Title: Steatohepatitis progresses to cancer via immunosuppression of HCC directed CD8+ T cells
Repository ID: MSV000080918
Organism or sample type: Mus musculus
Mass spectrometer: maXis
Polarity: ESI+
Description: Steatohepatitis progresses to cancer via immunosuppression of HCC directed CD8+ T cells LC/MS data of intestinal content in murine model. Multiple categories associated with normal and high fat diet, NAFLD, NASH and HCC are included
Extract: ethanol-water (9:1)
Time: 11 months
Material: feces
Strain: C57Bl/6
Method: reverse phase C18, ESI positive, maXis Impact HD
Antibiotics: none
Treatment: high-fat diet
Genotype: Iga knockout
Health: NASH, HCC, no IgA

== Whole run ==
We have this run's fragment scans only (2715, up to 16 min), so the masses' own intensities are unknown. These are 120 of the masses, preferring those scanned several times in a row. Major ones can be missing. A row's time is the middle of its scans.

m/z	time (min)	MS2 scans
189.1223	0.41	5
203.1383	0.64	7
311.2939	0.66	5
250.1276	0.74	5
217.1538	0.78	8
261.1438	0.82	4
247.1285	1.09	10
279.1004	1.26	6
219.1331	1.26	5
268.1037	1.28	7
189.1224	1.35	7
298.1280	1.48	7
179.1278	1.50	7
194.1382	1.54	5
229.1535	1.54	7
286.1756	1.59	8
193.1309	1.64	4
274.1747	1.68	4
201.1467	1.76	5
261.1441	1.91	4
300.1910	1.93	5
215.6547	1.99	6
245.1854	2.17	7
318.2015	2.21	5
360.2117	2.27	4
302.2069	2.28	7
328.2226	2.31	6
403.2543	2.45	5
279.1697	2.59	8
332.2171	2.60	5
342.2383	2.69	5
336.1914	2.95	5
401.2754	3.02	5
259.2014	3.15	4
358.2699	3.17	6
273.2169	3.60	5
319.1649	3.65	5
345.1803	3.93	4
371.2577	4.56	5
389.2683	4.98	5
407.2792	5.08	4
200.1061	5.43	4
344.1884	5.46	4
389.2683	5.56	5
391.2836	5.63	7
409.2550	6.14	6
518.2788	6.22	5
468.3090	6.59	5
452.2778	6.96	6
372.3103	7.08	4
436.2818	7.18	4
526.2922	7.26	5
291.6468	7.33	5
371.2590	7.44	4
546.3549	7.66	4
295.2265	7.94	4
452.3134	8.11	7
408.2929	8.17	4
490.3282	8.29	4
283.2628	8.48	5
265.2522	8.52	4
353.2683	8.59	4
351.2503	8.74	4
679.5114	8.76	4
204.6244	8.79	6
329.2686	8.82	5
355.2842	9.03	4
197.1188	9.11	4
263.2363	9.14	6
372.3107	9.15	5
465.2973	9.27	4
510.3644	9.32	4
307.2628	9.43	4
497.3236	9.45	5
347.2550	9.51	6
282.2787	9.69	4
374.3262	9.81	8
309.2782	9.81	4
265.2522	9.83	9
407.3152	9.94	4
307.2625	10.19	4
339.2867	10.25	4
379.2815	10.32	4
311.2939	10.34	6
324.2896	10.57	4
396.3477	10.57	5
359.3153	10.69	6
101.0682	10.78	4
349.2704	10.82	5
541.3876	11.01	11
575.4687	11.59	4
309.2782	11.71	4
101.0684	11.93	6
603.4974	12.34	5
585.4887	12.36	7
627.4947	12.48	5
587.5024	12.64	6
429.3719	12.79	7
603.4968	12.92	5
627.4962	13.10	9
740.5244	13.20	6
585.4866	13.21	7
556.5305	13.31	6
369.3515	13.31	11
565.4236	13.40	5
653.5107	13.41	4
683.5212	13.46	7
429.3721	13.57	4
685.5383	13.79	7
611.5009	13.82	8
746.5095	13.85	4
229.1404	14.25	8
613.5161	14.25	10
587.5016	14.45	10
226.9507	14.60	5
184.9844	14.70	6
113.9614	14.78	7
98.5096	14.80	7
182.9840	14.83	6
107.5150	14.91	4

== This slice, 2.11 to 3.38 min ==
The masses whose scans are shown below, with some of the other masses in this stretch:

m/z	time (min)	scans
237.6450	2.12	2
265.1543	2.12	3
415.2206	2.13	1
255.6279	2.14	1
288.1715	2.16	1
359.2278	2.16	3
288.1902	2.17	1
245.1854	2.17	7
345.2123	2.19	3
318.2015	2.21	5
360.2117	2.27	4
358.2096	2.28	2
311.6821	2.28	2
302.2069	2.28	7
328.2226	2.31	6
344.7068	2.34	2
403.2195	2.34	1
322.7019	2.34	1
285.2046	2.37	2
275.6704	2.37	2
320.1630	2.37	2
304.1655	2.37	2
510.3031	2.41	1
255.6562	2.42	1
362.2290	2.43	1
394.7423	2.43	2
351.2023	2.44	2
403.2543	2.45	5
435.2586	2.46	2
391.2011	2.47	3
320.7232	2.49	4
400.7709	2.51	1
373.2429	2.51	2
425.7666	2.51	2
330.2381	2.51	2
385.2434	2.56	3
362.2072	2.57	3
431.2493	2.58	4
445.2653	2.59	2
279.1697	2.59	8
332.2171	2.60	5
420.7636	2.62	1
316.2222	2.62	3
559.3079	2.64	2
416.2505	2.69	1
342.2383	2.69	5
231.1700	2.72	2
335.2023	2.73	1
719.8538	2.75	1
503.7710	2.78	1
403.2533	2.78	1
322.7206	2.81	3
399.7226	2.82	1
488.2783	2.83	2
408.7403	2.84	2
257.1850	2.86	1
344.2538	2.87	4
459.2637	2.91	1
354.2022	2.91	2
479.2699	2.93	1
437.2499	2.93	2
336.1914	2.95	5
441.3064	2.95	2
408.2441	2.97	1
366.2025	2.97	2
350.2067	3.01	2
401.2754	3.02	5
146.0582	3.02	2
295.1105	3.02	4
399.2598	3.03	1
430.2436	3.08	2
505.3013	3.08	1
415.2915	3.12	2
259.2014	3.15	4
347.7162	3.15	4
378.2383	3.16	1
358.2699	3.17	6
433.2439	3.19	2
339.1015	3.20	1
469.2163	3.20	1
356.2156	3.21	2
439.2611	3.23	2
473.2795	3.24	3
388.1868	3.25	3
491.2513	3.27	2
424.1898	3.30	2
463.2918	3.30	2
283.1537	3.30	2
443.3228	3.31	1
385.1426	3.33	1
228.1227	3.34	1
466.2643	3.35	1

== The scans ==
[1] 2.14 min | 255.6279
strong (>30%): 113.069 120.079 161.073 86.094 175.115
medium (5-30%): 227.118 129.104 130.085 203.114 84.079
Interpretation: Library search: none. No confident formula.

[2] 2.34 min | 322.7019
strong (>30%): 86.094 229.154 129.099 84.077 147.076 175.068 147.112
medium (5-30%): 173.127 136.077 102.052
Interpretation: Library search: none. No confident formula.

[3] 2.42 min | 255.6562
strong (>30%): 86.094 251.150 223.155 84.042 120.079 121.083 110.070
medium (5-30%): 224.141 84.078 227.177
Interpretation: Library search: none. No confident formula.

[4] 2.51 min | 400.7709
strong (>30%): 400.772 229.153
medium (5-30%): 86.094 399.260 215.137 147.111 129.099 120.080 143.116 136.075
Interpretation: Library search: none. No confident formula. By mass alone: 147.111 C6H15N2O2+, 120.080 C8H10N+.

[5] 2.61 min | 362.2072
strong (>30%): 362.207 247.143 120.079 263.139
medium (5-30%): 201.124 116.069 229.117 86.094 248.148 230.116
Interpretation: Likely formula C19H27N3O4 ([M+H]+, ion C19H28N3O4+). Confidence 0.99. Class: Carboxylic acids and derivatives.
Peak assignments: 362.207 = C19H28N3O4+ (precursor); 263.139 = C14H19N2O3+ loss of C5H9NO; 247.143 = C14H19N2O2+; 230.116 = C14H16NO2+; 229.117 = C10H17N2O4+; 201.124 = C12H15N3+•

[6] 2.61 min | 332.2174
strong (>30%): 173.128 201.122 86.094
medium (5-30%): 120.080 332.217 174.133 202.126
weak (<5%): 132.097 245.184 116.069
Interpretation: Likely formula C15H29N3O5 ([M+H]+, ion C15H30N3O5+). Confidence 0.98.
Possible structures for C15H29N3O5 [M+H]+ (probability): 0.23 Ser-Leu-Leu, CC(C)CC(NC(=O)C(CC(C)C)NC(=O)C(N)CO)C(=O)O; 0.09 Ser-Leu-Ile, CCC(C)C(NC(=O)C(CC(C)C)NC(=O)C(N)CO)C(=O)O; 0.07 Ser-Ile-Leu, CCC(C)C(NC(=O)C(N)CO)C(=O)NC(CC(C)C)C(=O)O; 0.05 Ser-Ile-Ile, CCC(C)C(NC(=O)C(NC(=O)C(N)CO)C(C)CC)C(=O)O; 0.56 none of these
Peak assignments: 332.217 = C15H30N3O5+ (precursor); 245.184 = C12H25N2O3+ loss of C3H5NO2; 201.122 = C9H17N2O3+; 173.128 = C8H17N2O2+; 120.080 = C8H10N+

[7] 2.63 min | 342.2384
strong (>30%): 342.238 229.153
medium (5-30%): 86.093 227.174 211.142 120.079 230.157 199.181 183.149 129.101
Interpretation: [M+H]+ of C17H31N3O4: diprotin A, CCC(C)C(N)C(=O)N1CCCC1C(=O)NC(C(=O)O)C(C)CC, or an isomer much like it. Confidence 0.91. Class: Carboxylic acids and derivatives.
Possible structures for C17H31N3O4 [M+H]+ (probability): 0.32 diprotin A, CCC(C)C(N)C(=O)N1CCCC1C(=O)NC(C(=O)O)C(C)CC; 0.06 Leu-Pro-Ile, CCC(C)C(NC(=O)C1CCCN1C(=O)C(N)CC(C)C)C(=O)O; 0.04 Ile-Pro-Leu, CCC(C)C(N)C(=O)N1CCCC1C(=O)NC(CC(C)C)C(=O)O; 0.03 Leu-Pro-Leu, CC(C)CC(N)C(=O)N1CCCC1C(=O)NC(CC(C)C)C(=O)O; 0.55 none of these
Peak assignments: 342.238 = C17H32N3O4+ (precursor); 229.153 = C11H21N2O3+; 227.174 = C12H23N2O2+; 211.142 = C11H19N2O2+; 183.149 = C10H19N2O+; 129.101 = C6H13N2O+

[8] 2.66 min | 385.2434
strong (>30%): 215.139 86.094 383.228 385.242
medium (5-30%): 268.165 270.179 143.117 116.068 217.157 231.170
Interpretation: Likely formula C18H32N4O5 ([M+H]+, ion C18H33N4O5+). Confidence 0.94.
Peak assignments: 385.242 = C18H33N4O5+ (precursor); 270.179 = C13H24N3O3+; 268.165 = C13H22N3O3+; 231.170 = C11H23N2O3+; 217.157 = C15H21O+; 215.139 = C10H19N2O3+; 143.117 = C7H15N2O+

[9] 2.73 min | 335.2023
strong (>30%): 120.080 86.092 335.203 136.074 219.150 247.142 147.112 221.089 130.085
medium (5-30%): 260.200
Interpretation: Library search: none. No confident formula. By mass alone: 120.080 C8H10N+.

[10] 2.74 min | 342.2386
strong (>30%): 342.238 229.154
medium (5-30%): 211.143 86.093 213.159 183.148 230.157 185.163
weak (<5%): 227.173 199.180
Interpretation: Formula C17H31N3O4, ion [M+H]+. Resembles diprotin A (CCC(C)C(N)C(=O)N1CCCC1C(=O)NC(C(=O)O)C(C)CC) but not peak for peak; possibly an isomer.
Peak assignments: 342.238 = C17H32N3O4+ (precursor); 229.154 = C11H21N2O3+; 211.143 = C11H19N2O2+; 183.148 = C10H19N2O+

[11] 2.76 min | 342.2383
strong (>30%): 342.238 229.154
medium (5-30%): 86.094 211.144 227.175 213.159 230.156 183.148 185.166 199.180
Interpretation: C17H31N3O4, [M+H]+: diprotin A or an isomer (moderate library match). CCC(C)C(N)C(=O)N1CCCC1C(=O)NC(C(=O)O)C(C)CC.
Peak assignments: 342.238 = C17H32N3O4+ (precursor); 229.154 = C11H21N2O3+; 211.144 = C11H19N2O2+; 183.148 = C10H19N2O+

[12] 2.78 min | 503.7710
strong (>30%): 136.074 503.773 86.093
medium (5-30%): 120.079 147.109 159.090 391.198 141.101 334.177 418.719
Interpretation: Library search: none. No confident formula. By mass alone: 159.090 C10H11N2+.

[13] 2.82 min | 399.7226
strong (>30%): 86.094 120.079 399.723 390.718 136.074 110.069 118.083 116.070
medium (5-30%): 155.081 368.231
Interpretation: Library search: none. No confident formula. By mass alone: 116.070 C5H10NO2+.

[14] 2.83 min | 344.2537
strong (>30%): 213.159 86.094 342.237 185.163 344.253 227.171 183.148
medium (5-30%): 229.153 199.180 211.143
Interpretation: Likely formula C17H33N3O4 ([M+H]+, ion C17H34N3O4+). Confidence 0.98.
Peak assignments: 344.253 = C17H34N3O4+ (precursor); 229.153 = C11H21N2O3+; 213.159 = C11H21N2O2+; 211.143 = C11H19N2O2+; 199.180 = C11H23N2O+; 185.163 = C10H21N2O+; 183.148 = C10H19N2O+

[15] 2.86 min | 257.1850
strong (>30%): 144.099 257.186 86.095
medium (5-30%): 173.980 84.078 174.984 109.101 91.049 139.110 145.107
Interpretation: Likely formula C13H24N2O3 ([M+H]+, ion C13H25N2O3+). Much of the strong signal is not assigned to this ion.

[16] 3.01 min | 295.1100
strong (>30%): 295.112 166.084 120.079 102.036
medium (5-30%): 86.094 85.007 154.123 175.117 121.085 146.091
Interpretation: Ion formula probably C14H19N2O3S+. This scan alone may not settle the call.

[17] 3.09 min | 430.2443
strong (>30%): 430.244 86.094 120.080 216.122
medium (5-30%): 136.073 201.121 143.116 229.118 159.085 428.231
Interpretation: Ion formula probably C21H36NO8+. This scan alone may not settle the call.

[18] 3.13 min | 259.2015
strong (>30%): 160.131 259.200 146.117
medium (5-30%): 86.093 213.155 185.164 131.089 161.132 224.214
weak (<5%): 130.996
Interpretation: Composition C13H27N2O3+; not identified further. This scan alone may not settle the call. Much of the strong signal is not assigned to this ion.

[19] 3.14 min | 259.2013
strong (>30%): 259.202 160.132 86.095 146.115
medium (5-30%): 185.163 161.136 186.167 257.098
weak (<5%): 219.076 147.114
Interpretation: Likely formula C13H26N2O3 ([M+H]+, ion C13H27N2O3+). Confidence 0.86. Class: Carboxylic acids and derivatives. This scan alone may not settle the call.
Possible structures for C13H26N2O3 [M+H]+ (probability): 0.14 Leu-leu-ome, COC(=O)C(CC(C)C)NC(=O)C(N)CC(C)C; 0.04 CCC(C)C(NC(=O)C(N)CC(C)C)C(=O)OC (in silico); 0.03 methyl 2-(3-isopentylureido)-3-methylpentanoate, CCC(C)C(NC(=O)NCCC(C)C)C(=O)OC; 0.79 none of these
Peak assignments: 259.202 = C13H27N2O3+ (precursor); 185.163 = C10H21N2O+ loss of C3H6O2; 160.132 = C8H18NO2+ loss of C5H9NO

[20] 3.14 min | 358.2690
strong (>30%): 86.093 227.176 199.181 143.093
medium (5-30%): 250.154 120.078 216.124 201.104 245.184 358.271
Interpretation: Ion formula probably C18H36N3O4+.

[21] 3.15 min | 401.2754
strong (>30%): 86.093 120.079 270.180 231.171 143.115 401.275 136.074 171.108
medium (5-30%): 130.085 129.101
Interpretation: Composition C19H37N4O5+; not identified further. This scan alone may not settle the call.

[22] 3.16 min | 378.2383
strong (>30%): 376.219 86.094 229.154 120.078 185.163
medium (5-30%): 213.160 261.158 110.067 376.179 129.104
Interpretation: Likely formula C20H31N3O4 ([M+H]+, ion C20H32N3O4+).

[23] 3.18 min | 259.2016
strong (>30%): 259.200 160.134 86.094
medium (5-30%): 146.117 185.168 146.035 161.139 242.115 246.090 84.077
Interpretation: Composition C13H27N2O3+; not identified further. This scan alone may not settle the call.

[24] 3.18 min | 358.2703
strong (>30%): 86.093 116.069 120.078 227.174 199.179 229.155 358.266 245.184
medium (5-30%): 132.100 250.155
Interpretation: Ion formula probably C18H36N3O4+. Confidence 0.58.
Possible structures for C18H35N3O4 [M+H]+ (probability): 0.15 Ile-Ile-Ile, CCC(C)C(N)C(=O)NC(C(=O)NC(C(=O)O)C(C)CC)C(C)CC; 0.11 Ile-Ile-Leu, CCC(C)C(N)C(=O)NC(C(=O)NC(CC(C)C)C(=O)O)C(C)CC; 0.07 Leu-leu-leu, CC(C)CC(N)C(=O)NC(CC(C)C)C(=O)NC(CC(C)C)C(=O)O; 0.05 Leu-Ile-Ile, CCC(C)C(NC(=O)C(NC(=O)C(N)CC(C)C)C(C)CC)C(=O)O; 0.04 Ile-Leu-Ile, CCC(C)C(N)C(=O)NC(CC(C)C)C(=O)NC(C(=O)O)C(C)CC; 0.58 none of these
Peak assignments: 358.266 = C18H36N3O4+ (precursor); 250.155 = C15H22O3+•; 245.184 = C12H25N2O3+; 227.174 = C12H23N2O2+; 199.179 = C11H23N2O+; 132.100 = C6H14NO2+; 116.069 = C5H10NO2+

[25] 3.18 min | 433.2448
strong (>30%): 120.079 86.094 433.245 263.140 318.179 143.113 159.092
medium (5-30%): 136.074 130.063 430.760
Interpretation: Ion formula probably C22H33N4O5+.

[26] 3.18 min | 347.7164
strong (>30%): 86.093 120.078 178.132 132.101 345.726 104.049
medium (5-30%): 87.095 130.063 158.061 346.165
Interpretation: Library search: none. No confident formula. By mass alone: 104.049 C7H6N+.

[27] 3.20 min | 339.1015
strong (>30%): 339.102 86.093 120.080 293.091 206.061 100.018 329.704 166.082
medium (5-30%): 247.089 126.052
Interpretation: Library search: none. No confident formula. By mass alone: 120.080 C8H10N+.

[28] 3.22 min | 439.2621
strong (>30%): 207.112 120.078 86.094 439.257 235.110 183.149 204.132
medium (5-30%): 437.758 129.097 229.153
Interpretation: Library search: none. No confident formula.

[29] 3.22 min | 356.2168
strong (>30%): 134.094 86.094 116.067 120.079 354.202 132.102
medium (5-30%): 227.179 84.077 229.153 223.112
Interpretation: Ion formula probably C17H30N3O5+. This scan alone may not settle the call.

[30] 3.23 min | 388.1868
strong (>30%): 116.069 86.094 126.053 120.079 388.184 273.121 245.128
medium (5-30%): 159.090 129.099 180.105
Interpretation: Likely formula C20H25N3O5 ([M+H]+, ion C20H26N3O5+).

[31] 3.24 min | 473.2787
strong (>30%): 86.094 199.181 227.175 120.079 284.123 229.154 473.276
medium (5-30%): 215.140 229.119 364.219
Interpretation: Ion formula probably C22H41N4O5S+. The call may need more than this one scan. Confidence 0.52.
Peak assignments: 473.276 = C22H41N4O5S+ (precursor); 364.219 = C19H30N3O4+; 284.123 = C12H18N3O5+; 229.154 = C11H21N2O3+; 229.119 = C13H15N3O+•; 227.175 = C12H23N2O2+; 215.140 = C13H17N3+•

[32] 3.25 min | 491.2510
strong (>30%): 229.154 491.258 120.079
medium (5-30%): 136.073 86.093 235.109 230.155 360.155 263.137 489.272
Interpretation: Likely formula C24H34N4O7 ([M+H]+, ion C24H35N4O7+). This scan alone may not settle the call. Confidence 0.79.
Peak assignments: 263.137 = C14H19N2O3+; 235.109 = C15H13N3+•; 229.154 = C11H21N2O3+; 120.079 = C8H10N+

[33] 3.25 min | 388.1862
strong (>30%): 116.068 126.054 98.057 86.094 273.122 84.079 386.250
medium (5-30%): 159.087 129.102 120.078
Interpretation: Likely formula C20H25N3O5 ([M+H]+, ion C20H26N3O5+).

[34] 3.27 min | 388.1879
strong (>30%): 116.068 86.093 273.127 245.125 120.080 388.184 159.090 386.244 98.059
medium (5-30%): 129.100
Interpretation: Composition C20H26N3O5+; not identified further. This scan alone may not settle the call.

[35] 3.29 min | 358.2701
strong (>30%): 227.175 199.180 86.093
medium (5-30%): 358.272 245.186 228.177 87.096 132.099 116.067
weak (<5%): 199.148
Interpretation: Likely formula C18H35N3O4 ([M+H]+, ion C18H36N3O4+). This scan alone may not settle the call. Confidence 0.93.
Peak assignments: 358.272 = C18H36N3O4+ (precursor); 245.186 = C12H25N2O3+; 227.175 = C12H23N2O2+; 199.180 = C11H23N2O+; 199.148 = C15H19+

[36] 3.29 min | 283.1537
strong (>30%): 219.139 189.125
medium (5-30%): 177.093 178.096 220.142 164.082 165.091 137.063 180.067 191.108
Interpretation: Composition C15H23O5+; not identified further. This scan alone may not settle the call.

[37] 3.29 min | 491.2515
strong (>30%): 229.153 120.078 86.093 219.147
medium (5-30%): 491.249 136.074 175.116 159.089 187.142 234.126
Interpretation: Likely formula C24H34N4O7 ([M+H]+, ion C24H35N4O7+). This scan alone may not settle the call. Confidence 0.74.
Peak assignments: 491.249 = C24H35N4O7+ (precursor); 234.126 = C17H16N+; 229.153 = C11H21N2O3+; 219.147 = C13H19N2O+; 187.142 = C9H19N2O2+; 136.074 = C8H10NO+

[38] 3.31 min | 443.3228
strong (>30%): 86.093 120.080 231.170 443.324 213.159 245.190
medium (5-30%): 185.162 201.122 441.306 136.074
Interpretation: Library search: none. No confident formula. By mass alone: 120.080 C8H10N+.

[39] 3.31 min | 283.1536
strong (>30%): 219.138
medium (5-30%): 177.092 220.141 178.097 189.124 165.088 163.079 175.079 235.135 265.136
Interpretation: Composition C15H23O5+; not identified further. This scan alone may not settle the call. Confidence 0.96.
Peak assignments: 219.138 = C14H19O2+ loss of CH2O2 + H2O; 178.097 = C11H14O2+•

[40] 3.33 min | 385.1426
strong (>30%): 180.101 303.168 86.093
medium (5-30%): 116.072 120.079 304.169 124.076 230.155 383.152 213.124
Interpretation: Ion formula probably C17H25N2O6S+. Confidence 0.57.
Peak assignments: 303.168 = C17H23N2O3+ loss of H2O3S; 180.101 = C10H14NO2+; 120.079 = C8H10N+

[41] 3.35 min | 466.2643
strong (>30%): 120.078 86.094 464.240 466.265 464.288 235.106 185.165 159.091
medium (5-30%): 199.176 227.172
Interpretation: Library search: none. No confident formula. By mass alone: 159.091 C10H11N2+.

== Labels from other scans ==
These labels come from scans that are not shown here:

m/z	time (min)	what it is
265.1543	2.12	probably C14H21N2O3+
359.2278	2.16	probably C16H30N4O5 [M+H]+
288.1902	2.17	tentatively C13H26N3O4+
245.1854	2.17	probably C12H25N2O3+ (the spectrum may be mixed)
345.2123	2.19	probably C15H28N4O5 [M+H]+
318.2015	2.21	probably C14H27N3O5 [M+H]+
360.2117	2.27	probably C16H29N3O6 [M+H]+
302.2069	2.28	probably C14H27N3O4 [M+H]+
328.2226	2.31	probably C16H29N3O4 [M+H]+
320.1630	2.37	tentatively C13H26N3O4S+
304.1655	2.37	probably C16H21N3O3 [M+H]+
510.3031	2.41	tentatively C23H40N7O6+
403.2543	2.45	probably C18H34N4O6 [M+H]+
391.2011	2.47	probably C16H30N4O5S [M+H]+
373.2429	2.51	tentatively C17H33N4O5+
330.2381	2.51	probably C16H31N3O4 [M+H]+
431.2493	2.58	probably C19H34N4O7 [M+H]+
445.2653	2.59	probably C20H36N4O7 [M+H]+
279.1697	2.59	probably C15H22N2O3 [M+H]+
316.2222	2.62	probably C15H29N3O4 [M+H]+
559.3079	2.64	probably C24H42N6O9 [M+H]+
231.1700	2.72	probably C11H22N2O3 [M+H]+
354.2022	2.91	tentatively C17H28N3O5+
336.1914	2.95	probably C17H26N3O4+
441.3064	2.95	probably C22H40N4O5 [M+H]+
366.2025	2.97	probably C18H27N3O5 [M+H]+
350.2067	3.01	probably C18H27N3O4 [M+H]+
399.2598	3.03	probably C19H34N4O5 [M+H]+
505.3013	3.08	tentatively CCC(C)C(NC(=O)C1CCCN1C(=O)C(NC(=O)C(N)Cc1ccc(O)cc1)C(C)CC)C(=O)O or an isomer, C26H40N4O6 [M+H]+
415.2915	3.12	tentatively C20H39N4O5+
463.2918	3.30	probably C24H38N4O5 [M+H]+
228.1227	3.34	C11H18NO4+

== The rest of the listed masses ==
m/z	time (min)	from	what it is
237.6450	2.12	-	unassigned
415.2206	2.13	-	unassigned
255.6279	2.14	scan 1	unassigned
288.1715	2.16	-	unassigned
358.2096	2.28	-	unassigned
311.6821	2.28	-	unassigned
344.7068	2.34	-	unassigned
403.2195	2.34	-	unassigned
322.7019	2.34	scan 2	unassigned
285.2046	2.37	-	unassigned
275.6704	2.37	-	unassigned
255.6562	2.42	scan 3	unassigned
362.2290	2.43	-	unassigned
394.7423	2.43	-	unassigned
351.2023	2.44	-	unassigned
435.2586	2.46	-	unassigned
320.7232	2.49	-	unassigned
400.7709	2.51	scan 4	unassigned
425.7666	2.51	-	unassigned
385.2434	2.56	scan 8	probably C18H32N4O5 [M+H]+
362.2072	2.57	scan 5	probably C19H27N3O4 [M+H]+
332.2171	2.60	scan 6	probably C15H29N3O5 [M+H]+
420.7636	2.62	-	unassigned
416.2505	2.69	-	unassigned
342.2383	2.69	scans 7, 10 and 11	diprotin A or an isomer, C17H31N3O4 [M+H]+
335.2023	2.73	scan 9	unassigned
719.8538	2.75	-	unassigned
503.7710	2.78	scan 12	unassigned
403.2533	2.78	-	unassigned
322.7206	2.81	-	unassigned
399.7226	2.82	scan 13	unassigned
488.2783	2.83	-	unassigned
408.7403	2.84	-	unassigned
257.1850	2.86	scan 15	probably C13H24N2O3 [M+H]+ (the spectrum may be mixed)
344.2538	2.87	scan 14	probably C17H33N3O4 [M+H]+
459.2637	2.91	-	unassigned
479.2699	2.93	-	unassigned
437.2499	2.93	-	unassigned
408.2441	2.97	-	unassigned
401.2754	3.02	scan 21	probably C19H37N4O5+
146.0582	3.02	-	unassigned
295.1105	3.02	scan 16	tentatively C14H19N2O3S+
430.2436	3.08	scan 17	tentatively C21H36NO8+
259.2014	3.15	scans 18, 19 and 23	probably C13H26N2O3 [M+H]+
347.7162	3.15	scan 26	unassigned
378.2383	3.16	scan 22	probably C20H31N3O4 [M+H]+
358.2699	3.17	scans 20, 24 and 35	probably C18H35N3O4 [M+H]+
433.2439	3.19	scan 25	tentatively C22H33N4O5+
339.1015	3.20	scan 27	unassigned
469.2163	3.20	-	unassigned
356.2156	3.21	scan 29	tentatively C17H30N3O5+
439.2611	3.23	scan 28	unassigned
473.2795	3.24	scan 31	tentatively C22H41N4O5S+
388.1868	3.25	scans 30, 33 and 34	probably C20H25N3O5 [M+H]+
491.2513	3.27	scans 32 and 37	probably C24H34N4O7 [M+H]+
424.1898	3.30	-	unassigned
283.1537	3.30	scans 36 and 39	probably C15H23O5+
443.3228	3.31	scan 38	unassigned
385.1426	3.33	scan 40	tentatively C17H25N2O6S+
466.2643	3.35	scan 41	unassigned